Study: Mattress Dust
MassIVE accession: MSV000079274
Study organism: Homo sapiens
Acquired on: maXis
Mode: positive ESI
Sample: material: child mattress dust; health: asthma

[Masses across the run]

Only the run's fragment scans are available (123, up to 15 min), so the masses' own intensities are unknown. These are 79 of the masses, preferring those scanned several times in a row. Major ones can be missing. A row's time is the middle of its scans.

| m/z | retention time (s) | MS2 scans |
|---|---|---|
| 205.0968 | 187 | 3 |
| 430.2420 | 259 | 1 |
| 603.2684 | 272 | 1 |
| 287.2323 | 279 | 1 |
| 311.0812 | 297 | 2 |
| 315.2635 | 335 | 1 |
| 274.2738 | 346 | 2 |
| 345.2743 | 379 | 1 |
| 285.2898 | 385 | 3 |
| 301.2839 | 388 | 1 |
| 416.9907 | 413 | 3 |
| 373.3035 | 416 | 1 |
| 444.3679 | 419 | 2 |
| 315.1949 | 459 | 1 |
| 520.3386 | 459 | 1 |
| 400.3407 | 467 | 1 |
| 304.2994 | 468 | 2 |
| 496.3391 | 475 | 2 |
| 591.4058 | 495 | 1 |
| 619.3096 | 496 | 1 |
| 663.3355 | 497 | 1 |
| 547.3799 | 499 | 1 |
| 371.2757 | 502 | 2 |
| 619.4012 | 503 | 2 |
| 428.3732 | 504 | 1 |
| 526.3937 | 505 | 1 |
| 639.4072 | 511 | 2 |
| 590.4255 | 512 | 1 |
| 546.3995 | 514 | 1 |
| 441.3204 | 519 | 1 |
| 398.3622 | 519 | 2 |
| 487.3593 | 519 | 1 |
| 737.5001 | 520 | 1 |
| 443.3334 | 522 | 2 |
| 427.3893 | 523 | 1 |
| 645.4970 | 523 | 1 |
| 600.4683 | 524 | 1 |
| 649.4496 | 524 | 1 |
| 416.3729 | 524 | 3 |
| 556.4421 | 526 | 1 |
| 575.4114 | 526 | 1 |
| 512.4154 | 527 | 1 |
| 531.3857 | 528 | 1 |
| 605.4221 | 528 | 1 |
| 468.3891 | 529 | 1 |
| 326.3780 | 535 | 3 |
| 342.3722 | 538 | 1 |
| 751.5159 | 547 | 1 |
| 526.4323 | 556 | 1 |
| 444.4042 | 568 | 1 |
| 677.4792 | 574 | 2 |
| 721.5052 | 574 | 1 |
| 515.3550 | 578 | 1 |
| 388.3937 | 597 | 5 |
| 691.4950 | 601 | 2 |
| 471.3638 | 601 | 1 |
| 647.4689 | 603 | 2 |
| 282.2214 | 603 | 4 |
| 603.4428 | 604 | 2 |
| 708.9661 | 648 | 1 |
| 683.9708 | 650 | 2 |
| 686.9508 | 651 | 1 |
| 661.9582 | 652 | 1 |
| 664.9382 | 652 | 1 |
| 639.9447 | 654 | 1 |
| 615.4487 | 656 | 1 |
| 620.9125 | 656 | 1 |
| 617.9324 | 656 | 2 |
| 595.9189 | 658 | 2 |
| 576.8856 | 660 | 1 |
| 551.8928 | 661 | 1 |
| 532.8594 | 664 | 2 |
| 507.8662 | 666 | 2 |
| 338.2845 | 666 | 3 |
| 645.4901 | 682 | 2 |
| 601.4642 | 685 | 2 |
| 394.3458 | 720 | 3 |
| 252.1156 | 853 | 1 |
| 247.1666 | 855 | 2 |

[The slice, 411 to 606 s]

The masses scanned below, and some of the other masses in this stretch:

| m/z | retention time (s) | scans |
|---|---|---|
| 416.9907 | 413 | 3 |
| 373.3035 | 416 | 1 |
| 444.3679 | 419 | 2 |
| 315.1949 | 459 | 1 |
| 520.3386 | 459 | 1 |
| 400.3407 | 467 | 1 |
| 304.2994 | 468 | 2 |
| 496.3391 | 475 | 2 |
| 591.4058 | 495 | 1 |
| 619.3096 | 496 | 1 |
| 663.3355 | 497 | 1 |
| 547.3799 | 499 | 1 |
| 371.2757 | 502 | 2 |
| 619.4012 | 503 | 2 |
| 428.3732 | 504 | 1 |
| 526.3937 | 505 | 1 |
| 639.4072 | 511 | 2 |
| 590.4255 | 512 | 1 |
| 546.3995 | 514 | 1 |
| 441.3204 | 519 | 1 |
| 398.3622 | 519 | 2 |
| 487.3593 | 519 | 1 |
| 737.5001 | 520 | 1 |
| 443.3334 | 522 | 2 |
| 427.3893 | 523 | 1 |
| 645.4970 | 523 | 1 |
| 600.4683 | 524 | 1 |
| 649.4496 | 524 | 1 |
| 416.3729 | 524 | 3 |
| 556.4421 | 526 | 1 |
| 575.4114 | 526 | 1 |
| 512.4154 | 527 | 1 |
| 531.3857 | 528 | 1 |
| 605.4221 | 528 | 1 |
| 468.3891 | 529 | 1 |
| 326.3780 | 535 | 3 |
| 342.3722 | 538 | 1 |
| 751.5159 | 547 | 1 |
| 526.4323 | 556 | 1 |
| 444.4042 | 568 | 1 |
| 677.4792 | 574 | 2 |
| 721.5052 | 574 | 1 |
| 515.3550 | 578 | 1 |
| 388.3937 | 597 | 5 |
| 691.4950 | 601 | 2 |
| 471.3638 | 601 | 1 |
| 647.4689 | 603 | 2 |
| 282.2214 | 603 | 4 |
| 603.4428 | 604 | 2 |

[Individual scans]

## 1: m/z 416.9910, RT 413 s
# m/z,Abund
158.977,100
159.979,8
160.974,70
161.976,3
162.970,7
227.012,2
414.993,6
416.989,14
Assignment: Reads as inorganic or metal-containing ion. (p = 0.80)

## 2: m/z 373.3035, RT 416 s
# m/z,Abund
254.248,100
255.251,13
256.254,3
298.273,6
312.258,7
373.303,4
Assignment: [M+H]+ of C20H40N2O4; probably CCCCCCCCCCCCCC(=O)NCCN(CCO)CC(=O)O or a near isomer. (p = 0.81). Likely class: Carboxylic acids and derivatives.
Annotated peaks:
- m/z 373.303 precursor
- m/z 298.273 C18H36NO2+ (C2H5NO2 lost)
- m/z 254.248 C16H32NO+

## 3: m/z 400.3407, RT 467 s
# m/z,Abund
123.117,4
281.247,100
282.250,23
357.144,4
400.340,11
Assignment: Ion formula probably C23H46NO4+. (p = 0.74).
Annotated peaks:
- m/z 400.340 precursor
- m/z 281.247 C18H33O2+
Ranked candidates for C23H46NO4 [M]+:
- 2-[(3S)-3-acetyloxyhexadecanoyl]oxyethyl-trimethylazanium, CCCCCCCCCCCCCC(CC(=O)OCC[N+](C)(C)C)OC(C)=O, p=0.16
- other, p=0.84

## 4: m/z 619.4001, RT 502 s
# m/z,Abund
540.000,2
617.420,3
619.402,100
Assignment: Ion formula probably C30H60NaO11+. A better scan would help confirm this.

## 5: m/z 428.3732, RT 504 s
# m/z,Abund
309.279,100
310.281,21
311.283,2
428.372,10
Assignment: [M]+ of C25H50NO4; a weak lead is CCCCCCCCC=CCCCCCCCC(=O)OCC[N+](C)(CCO)CCO or something close to it. (p = 0.59).
Annotated peaks:
- m/z 428.372 precursor
- m/z 309.279 C20H37O2+

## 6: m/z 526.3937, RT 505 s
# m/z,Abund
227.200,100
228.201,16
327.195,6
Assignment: [M+NH4]+ of C26H52O9; a weak lead is CCCCCCCCCCCCOCCOCCOCCOCCOCCOCCOCC(=O)O or something close to it. Another ion of the same compound would help confirm this. (p = 0.52).
Annotated peaks:
- m/z 227.200 C14H27O2+

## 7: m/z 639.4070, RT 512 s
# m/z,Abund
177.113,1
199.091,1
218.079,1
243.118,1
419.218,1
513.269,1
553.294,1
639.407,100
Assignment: Ion formula probably C35H59O10+. A better scan would help confirm this. (p = 0.75).
Annotated peaks:
- m/z 639.407 precursor
- m/z 553.294 C29H45O10+ (C6H14 lost)
- m/z 513.269 C26H41O10+
- m/z 243.118 C19H15+
Ranked candidates for C35H58O10 [M+H]+:
- CCCCCCC1C(=O)OC(C)C(O)C=CC=CC=CC=CC=C(C)C(O)CC(O)CC(O)CC(O)CC(O)CC(O)CC1O, p=0.31
- other, p=0.69

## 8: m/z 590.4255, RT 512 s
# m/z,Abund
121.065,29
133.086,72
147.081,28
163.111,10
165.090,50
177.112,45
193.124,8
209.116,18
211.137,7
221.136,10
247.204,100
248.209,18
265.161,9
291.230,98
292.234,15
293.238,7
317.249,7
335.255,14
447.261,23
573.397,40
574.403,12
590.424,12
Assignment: [M+NH4]+ of C31H56O9; a weak lead is CCCCCCCCCc1ccc(OCCOCCOCCOCCOCCOCCOCCOCCO)cc1 or something close to it. (p = 0.52). Likely class: Benzene and substituted derivatives.
Annotated peaks:
- m/z 590.424 precursor
- m/z 573.397 C31H57O9+ (NH3 lost)
- m/z 447.261 C22H39O9+
- m/z 317.249 C21H33O2+
- m/z 291.230 C19H31O2+
- m/z 265.161 C19H21O+
- m/z 247.204 C17H27O+
- m/z 209.116 C12H17O3+
- m/z 193.124 C12H17O2+
- m/z 165.090 C10H13O2+
- m/z 163.111 C11H15O+
- m/z 147.081 C10H11O+
- m/z 121.065 C8H9O+
Ranked candidates for C31H56O9 [M+NH4]+:
- CCCCCCC(C)(C)c1ccc(OCCOCCOCCOCCOCCOCCOCCOCCO)cc1, p=0.19
- CCCCCCCCCc1ccc(OCCOCCOCCOCCOCCOCCOCCOCCO)cc1, p=0.19
- other, p=0.62

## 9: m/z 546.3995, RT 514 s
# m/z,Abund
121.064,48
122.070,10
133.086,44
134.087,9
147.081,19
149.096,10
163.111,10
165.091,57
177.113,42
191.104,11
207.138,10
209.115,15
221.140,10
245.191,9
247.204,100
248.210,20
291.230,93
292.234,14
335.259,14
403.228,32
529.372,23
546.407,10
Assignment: [M+NH4]+ of C29H52O8; a weak lead is CCCCCCCCCc1ccc(OCCOCCOCCOCCOCCOCCOCCO)cc1 or something close to it. (p = 0.51).
Annotated peaks:
- m/z 529.372 C29H53O8+ (NH3 lost)
- m/z 403.228 C20H35O8+
- m/z 291.230 C19H31O2+
- m/z 247.204 C17H27O+
- m/z 245.191 C17H25O+
- m/z 209.115 C12H17O3+
- m/z 207.138 C13H19O2+
- m/z 165.091 C10H13O2+
- m/z 163.111 C11H15O+
- m/z 149.096 C10H13O+
- m/z 147.081 C10H11O+
- m/z 121.064 C8H9O+
Ranked candidates for C29H52O8 [M+NH4]+:
- CCCCCCCCCc1ccc(OCCOCCOCCOCCOCCOCCOCCO)cc1, p=0.21
- CCCCCCC(C)(C)c1ccc(OCCOCCOCCOCCOCCOCCOCCO)cc1, p=0.17
- other, p=0.62

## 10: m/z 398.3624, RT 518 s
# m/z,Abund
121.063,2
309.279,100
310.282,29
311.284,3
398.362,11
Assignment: [M]+ of C24H48NO3; a weak lead is CCCCCCCCC=CCCCCCCCC(=O)OCC[N+](C)(C)CCO or something close to it. (p = 0.58).
Annotated peaks:
- m/z 398.362 precursor
- m/z 309.279 C20H37O2+ (C4H11NO lost)

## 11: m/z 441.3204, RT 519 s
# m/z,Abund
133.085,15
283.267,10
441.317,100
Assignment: C25H45O6+; most likely C25H44O6 as [M+H]+. No structure assigned. A better scan would help confirm this. (p = 0.75).
Ranked candidates for C25H44O6 [M+H]+:
- CCCCCCCCCc1ccc(OCCOCCOCCOCCOCCO)cc1, p=0.39
- other, p=0.61

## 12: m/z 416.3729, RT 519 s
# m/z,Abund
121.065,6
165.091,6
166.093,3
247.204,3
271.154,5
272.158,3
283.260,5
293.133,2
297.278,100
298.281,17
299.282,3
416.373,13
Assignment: Ion formula probably C24H50NO4+. (p = 0.75).
Annotated peaks:
- m/z 416.373 precursor
- m/z 297.278 C19H37O2+
- m/z 283.260 C18H35O2+
- m/z 165.091 C10H13O2+
- m/z 121.065 C8H9O+
Ranked candidates for C24H50NO4 [M]+:
- CCCCCCCCCCCCCCCCC(=O)OCC[N+](C)(CCO)CCO (in silico), p=0.11
- other, p=0.89

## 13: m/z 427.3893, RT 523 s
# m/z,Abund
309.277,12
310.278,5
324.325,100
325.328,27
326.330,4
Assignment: [M+H]+ of C25H50N2O3; a weak lead is carboxymethyl-dimethyl-[3-(octadecanoylamino)propyl]azanium, CCCCCCCCCCCCCCCCCC(=O)NCCC[N+](C)(C)CC(=O)[O-] or something close to it. (p = 0.68).
Annotated peaks:
- m/z 324.325 C21H42NO+
- m/z 309.277 C20H37O2+

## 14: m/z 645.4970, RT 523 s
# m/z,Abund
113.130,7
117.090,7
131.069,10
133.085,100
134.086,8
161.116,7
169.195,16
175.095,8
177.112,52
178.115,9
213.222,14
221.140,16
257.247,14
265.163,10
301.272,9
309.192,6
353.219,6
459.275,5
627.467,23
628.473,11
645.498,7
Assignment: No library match. Formula candidates: C35H70N2O6P+ 0.39; C34H69N4O5S+ 0.23. Fragments with one fitting formula: 169.195 C12H25+.

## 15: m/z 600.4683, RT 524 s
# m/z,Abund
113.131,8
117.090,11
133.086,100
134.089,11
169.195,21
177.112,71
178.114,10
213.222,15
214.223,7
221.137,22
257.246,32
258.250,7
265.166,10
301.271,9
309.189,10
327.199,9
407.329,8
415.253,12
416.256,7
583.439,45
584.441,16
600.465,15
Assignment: [M+NH4]+ of C30H62O10; a weak lead is Polidocanol, CCCCCCCCCCCCOCCOCCOCCOCCOCCOCCOCCOCCOCCO or something close to it. (p = 0.58). Likely class: Organooxygen compounds.
Annotated peaks:
- m/z 600.465 precursor
- m/z 583.439 C30H63O10+ (NH3 lost)
- m/z 415.253 C18H39O10+
- m/z 309.189 C14H29O7+
- m/z 301.271 C18H37O3+
- m/z 265.166 C12H25O6+
- m/z 257.246 C16H33O2+
- m/z 221.137 C10H21O5+
- m/z 213.222 C14H29O+
- m/z 177.112 C8H17O4+
- m/z 169.195 C12H25+
- m/z 133.086 C6H13O3+
- m/z 117.090 C6H13O2+
- m/z 113.131 C8H17+

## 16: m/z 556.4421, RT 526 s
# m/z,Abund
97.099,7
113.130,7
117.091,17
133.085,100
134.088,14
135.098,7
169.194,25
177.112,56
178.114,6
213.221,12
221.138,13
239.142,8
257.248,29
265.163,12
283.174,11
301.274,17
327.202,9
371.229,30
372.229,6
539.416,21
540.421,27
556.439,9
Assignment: [M+NH4]+ of C28H58O9; a weak lead is Octaethylene glycol monododecyl ether, CCCCCCCCCCCCOCCOCCOCCOCCOCCOCCOCCOCCO or something close to it. (p = 0.60).
Annotated peaks:
- m/z 556.439 precursor
- m/z 539.416 C28H59O9+ (NH3 lost)
- m/z 371.229 C16H35O9+
- m/z 327.202 C14H31O8+
- m/z 301.274 C18H37O3+
- m/z 283.174 C12H27O7+
- m/z 265.163 C12H25O6+
- m/z 257.248 C16H33O2+
- m/z 239.142 C17H19O+
- m/z 221.138 C10H21O5+
- m/z 213.221 C14H29O+
- m/z 177.112 C8H17O4+
- m/z 169.194 C12H25+
- m/z 133.085 C6H13O3+
- m/z 117.091 C6H13O2+
- m/z 97.099 C7H13+

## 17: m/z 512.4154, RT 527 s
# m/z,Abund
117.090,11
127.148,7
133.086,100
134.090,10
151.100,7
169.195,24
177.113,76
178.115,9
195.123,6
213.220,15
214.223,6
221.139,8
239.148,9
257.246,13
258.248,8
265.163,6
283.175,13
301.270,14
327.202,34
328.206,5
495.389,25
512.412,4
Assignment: [M+NH4]+ of C26H54O8; a weak lead is Dodecylheptaglycol, CCCCCCCCCCCCOCCOCCOCCOCCOCCOCCOCCO or something close to it. (p = 0.64). Likely class: Organooxygen compounds.
Annotated peaks:
- m/z 512.412 precursor
- m/z 495.389 C26H55O8+ (NH3 lost)
- m/z 327.202 C14H31O8+
- m/z 283.175 C12H27O7+
- m/z 265.163 C12H25O6+
- m/z 257.246 C16H33O2+
- m/z 239.148 C10H23O6+
- m/z 221.139 C10H21O5+
- m/z 213.220 C14H29O+
- m/z 195.123 C8H19O5+
- m/z 177.113 C8H17O4+
- m/z 169.195 C12H25+
- m/z 133.086 C6H13O3+
- m/z 127.148 C9H19+
- m/z 117.090 C6H13O2+

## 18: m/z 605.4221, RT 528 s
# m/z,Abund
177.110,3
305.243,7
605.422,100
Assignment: Appears at about the same time as scan 15, and the two masses fit one molecule, C30H62O10, as [M+NH4]+ there and [M+Na]+ here. [M+Na]+ of C30H62O10; probably Polidocanol, CCCCCCCCCCCCOCCOCCOCCOCCOCCOCCOCCOCCOCCO or a near isomer. (p = 0.78)

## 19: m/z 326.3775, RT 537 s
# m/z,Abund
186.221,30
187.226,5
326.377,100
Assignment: Didecyl-dimethylammonium, CCCCCCCCCC[N+](C)(C)CCCCCCCCCC or a close isomer (C22H48N, [M]+). (p = 0.96).
Annotated peaks:
- m/z 326.377 precursor
- m/z 186.221 C12H28N+

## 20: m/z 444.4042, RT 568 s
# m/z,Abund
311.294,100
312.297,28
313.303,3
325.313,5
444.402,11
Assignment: Ion formula probably C26H54NO4+. (p = 0.68).
Annotated peaks:
- m/z 444.402 precursor
- m/z 325.313 C21H41O2+
- m/z 311.294 C20H39O2+
Ranked candidates for C26H54NO4 [M]+:
- CCCCCCCCCCCCCCCCCC(=O)OCC[N+](C)(C)CCOCCO (in silico), p=0.11
- other, p=0.89

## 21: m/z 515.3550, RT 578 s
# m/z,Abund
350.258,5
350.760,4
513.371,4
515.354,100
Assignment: Ion formula probably C26H52NaO8+. A better scan would help confirm this.

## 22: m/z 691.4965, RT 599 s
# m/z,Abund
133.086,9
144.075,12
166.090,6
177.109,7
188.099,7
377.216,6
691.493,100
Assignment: Ion formula probably C35H72NaO11+. Another ion of the same compound would help confirm this.

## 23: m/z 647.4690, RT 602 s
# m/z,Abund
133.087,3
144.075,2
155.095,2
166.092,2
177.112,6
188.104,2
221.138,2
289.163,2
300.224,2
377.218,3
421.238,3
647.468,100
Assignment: C33H68NaO10+; most likely C33H68O10 as [M+Na]+. No structure assigned. (p = 0.74).
Annotated peaks:
- m/z 647.468 precursor
- m/z 421.238 C18H38NaO9+
- m/z 377.218 C16H34NaO8+
- m/z 221.138 C10H21O5+
- m/z 177.112 C8H17O4+
- m/z 133.087 C6H13O3+
Ranked candidates for C33H68O10 [M+Na]+:
- CCCCCCCCCCCCCCCOCCOCCOCCOCCOCCOCCOCCOCCOCCO, p=0.39
- CCCCCCCCCCCCCOCCOCCOCCOCCOCCOCCOCCOCCOCCOCC, p=0.12
- CCCCCCCCCCCCOCC(C)OCC(C)OCC(C)OCCOCCOCCOCCOCCOCCO, p=0.05
- other, p=0.44

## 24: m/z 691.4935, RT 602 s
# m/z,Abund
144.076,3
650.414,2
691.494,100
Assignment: Ion formula probably C35H72NaO11+. A better scan would help confirm this.

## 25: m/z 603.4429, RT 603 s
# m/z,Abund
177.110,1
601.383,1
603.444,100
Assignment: Ion formula probably C31H64NaO9+. A better scan would help confirm this.

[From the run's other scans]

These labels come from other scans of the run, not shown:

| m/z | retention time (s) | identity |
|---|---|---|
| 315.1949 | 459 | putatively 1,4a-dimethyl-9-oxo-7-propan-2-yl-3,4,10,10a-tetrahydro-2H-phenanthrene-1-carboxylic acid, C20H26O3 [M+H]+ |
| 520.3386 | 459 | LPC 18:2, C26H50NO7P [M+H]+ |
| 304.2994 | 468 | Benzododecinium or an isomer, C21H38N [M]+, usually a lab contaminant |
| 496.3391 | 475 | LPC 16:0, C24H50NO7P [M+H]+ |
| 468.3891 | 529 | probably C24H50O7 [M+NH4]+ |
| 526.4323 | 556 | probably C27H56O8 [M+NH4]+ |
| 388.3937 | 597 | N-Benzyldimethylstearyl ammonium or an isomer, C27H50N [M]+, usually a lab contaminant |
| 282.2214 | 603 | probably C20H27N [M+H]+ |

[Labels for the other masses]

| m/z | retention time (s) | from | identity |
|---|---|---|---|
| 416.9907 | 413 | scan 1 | probably an inorganic or metal-containing ion |
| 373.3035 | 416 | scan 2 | likely CCCCCCCCCCCCCC(=O)NCCN(CCO)CC(=O)O or an isomer, C20H40N2O4 [M+H]+, usually a lab contaminant |
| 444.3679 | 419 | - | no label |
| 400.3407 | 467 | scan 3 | tentatively C23H46NO4+ |
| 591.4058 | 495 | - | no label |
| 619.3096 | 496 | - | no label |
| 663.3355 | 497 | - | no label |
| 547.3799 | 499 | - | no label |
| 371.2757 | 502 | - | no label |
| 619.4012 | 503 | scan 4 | tentatively C30H60NaO11+ |
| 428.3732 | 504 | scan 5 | tentatively CCCCCCCCC=CCCCCCCCC(=O)OCC[N+](C)(CCO)CCO or an isomer, C25H50NO4 [M]+, usually a lab contaminant |
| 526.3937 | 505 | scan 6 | tentatively CCCCCCCCCCCCOCCOCCOCCOCCOCCOCCOCC(=O)O or an isomer, C26H52O9 [M+NH4]+, usually a lab contaminant |
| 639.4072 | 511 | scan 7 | tentatively C35H59O10+ |
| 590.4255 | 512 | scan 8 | tentatively CCCCCCCCCc1ccc(OCCOCCOCCOCCOCCOCCOCCOCCO)cc1 or an isomer, C31H56O9 [M+NH4]+, usually a lab contaminant |
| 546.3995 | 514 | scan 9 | tentatively CCCCCCCCCc1ccc(OCCOCCOCCOCCOCCOCCOCCO)cc1 or an isomer, C29H52O8 [M+NH4]+, usually a lab contaminant |
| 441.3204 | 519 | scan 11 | probably C25H44O6 [M+H]+ |
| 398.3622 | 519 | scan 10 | tentatively CCCCCCCCC=CCCCCCCCC(=O)OCC[N+](C)(C)CCO or an isomer, C24H48NO3 [M]+, usually a lab contaminant |
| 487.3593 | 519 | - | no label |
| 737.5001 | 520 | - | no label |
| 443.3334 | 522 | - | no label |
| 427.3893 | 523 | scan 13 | tentatively carboxymethyl-dimethyl-[3-(octadecanoylamino)propyl]azanium or an isomer, C25H50N2O3 [M+H]+, usually a lab contaminant |
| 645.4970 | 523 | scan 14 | no label |
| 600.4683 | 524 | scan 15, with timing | probably [M+NH4]+ of the molecule that gives 605.4221 (likely Polidocanol or an isomer), usually a lab contaminant |
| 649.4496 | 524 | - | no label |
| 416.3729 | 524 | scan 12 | tentatively C24H50NO4+ |
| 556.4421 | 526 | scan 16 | tentatively Octaethylene glycol monododecyl ether or an isomer, C28H58O9 [M+NH4]+, usually a lab contaminant |
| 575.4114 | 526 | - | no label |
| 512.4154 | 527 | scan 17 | tentatively Dodecylheptaglycol or an isomer, C26H54O8 [M+NH4]+, usually a lab contaminant |
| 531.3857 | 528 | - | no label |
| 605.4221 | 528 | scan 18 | likely Polidocanol or an isomer, C30H62O10 [M+Na]+, usually a lab contaminant |
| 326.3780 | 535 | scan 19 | Didecyl-dimethylammonium or an isomer, C22H48N [M]+, usually a lab contaminant |
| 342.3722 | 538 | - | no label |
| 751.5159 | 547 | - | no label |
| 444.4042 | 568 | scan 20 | tentatively C26H54NO4+ |
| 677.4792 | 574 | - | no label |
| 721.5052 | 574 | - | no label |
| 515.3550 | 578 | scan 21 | tentatively C26H52NaO8+ |
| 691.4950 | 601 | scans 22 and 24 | tentatively C35H72NaO11+ |
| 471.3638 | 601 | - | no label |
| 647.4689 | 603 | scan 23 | probably C33H68O10 [M+Na]+ |
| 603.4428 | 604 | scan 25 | tentatively C31H64NaO9+ |

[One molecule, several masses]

- At 528 s, 2 masses probably come from one molecule, likely Polidocanol or an isomer (C30H62O10), usually a lab contaminant: 605.4221 [M+Na]+ and 600.4683 [M+NH4]+.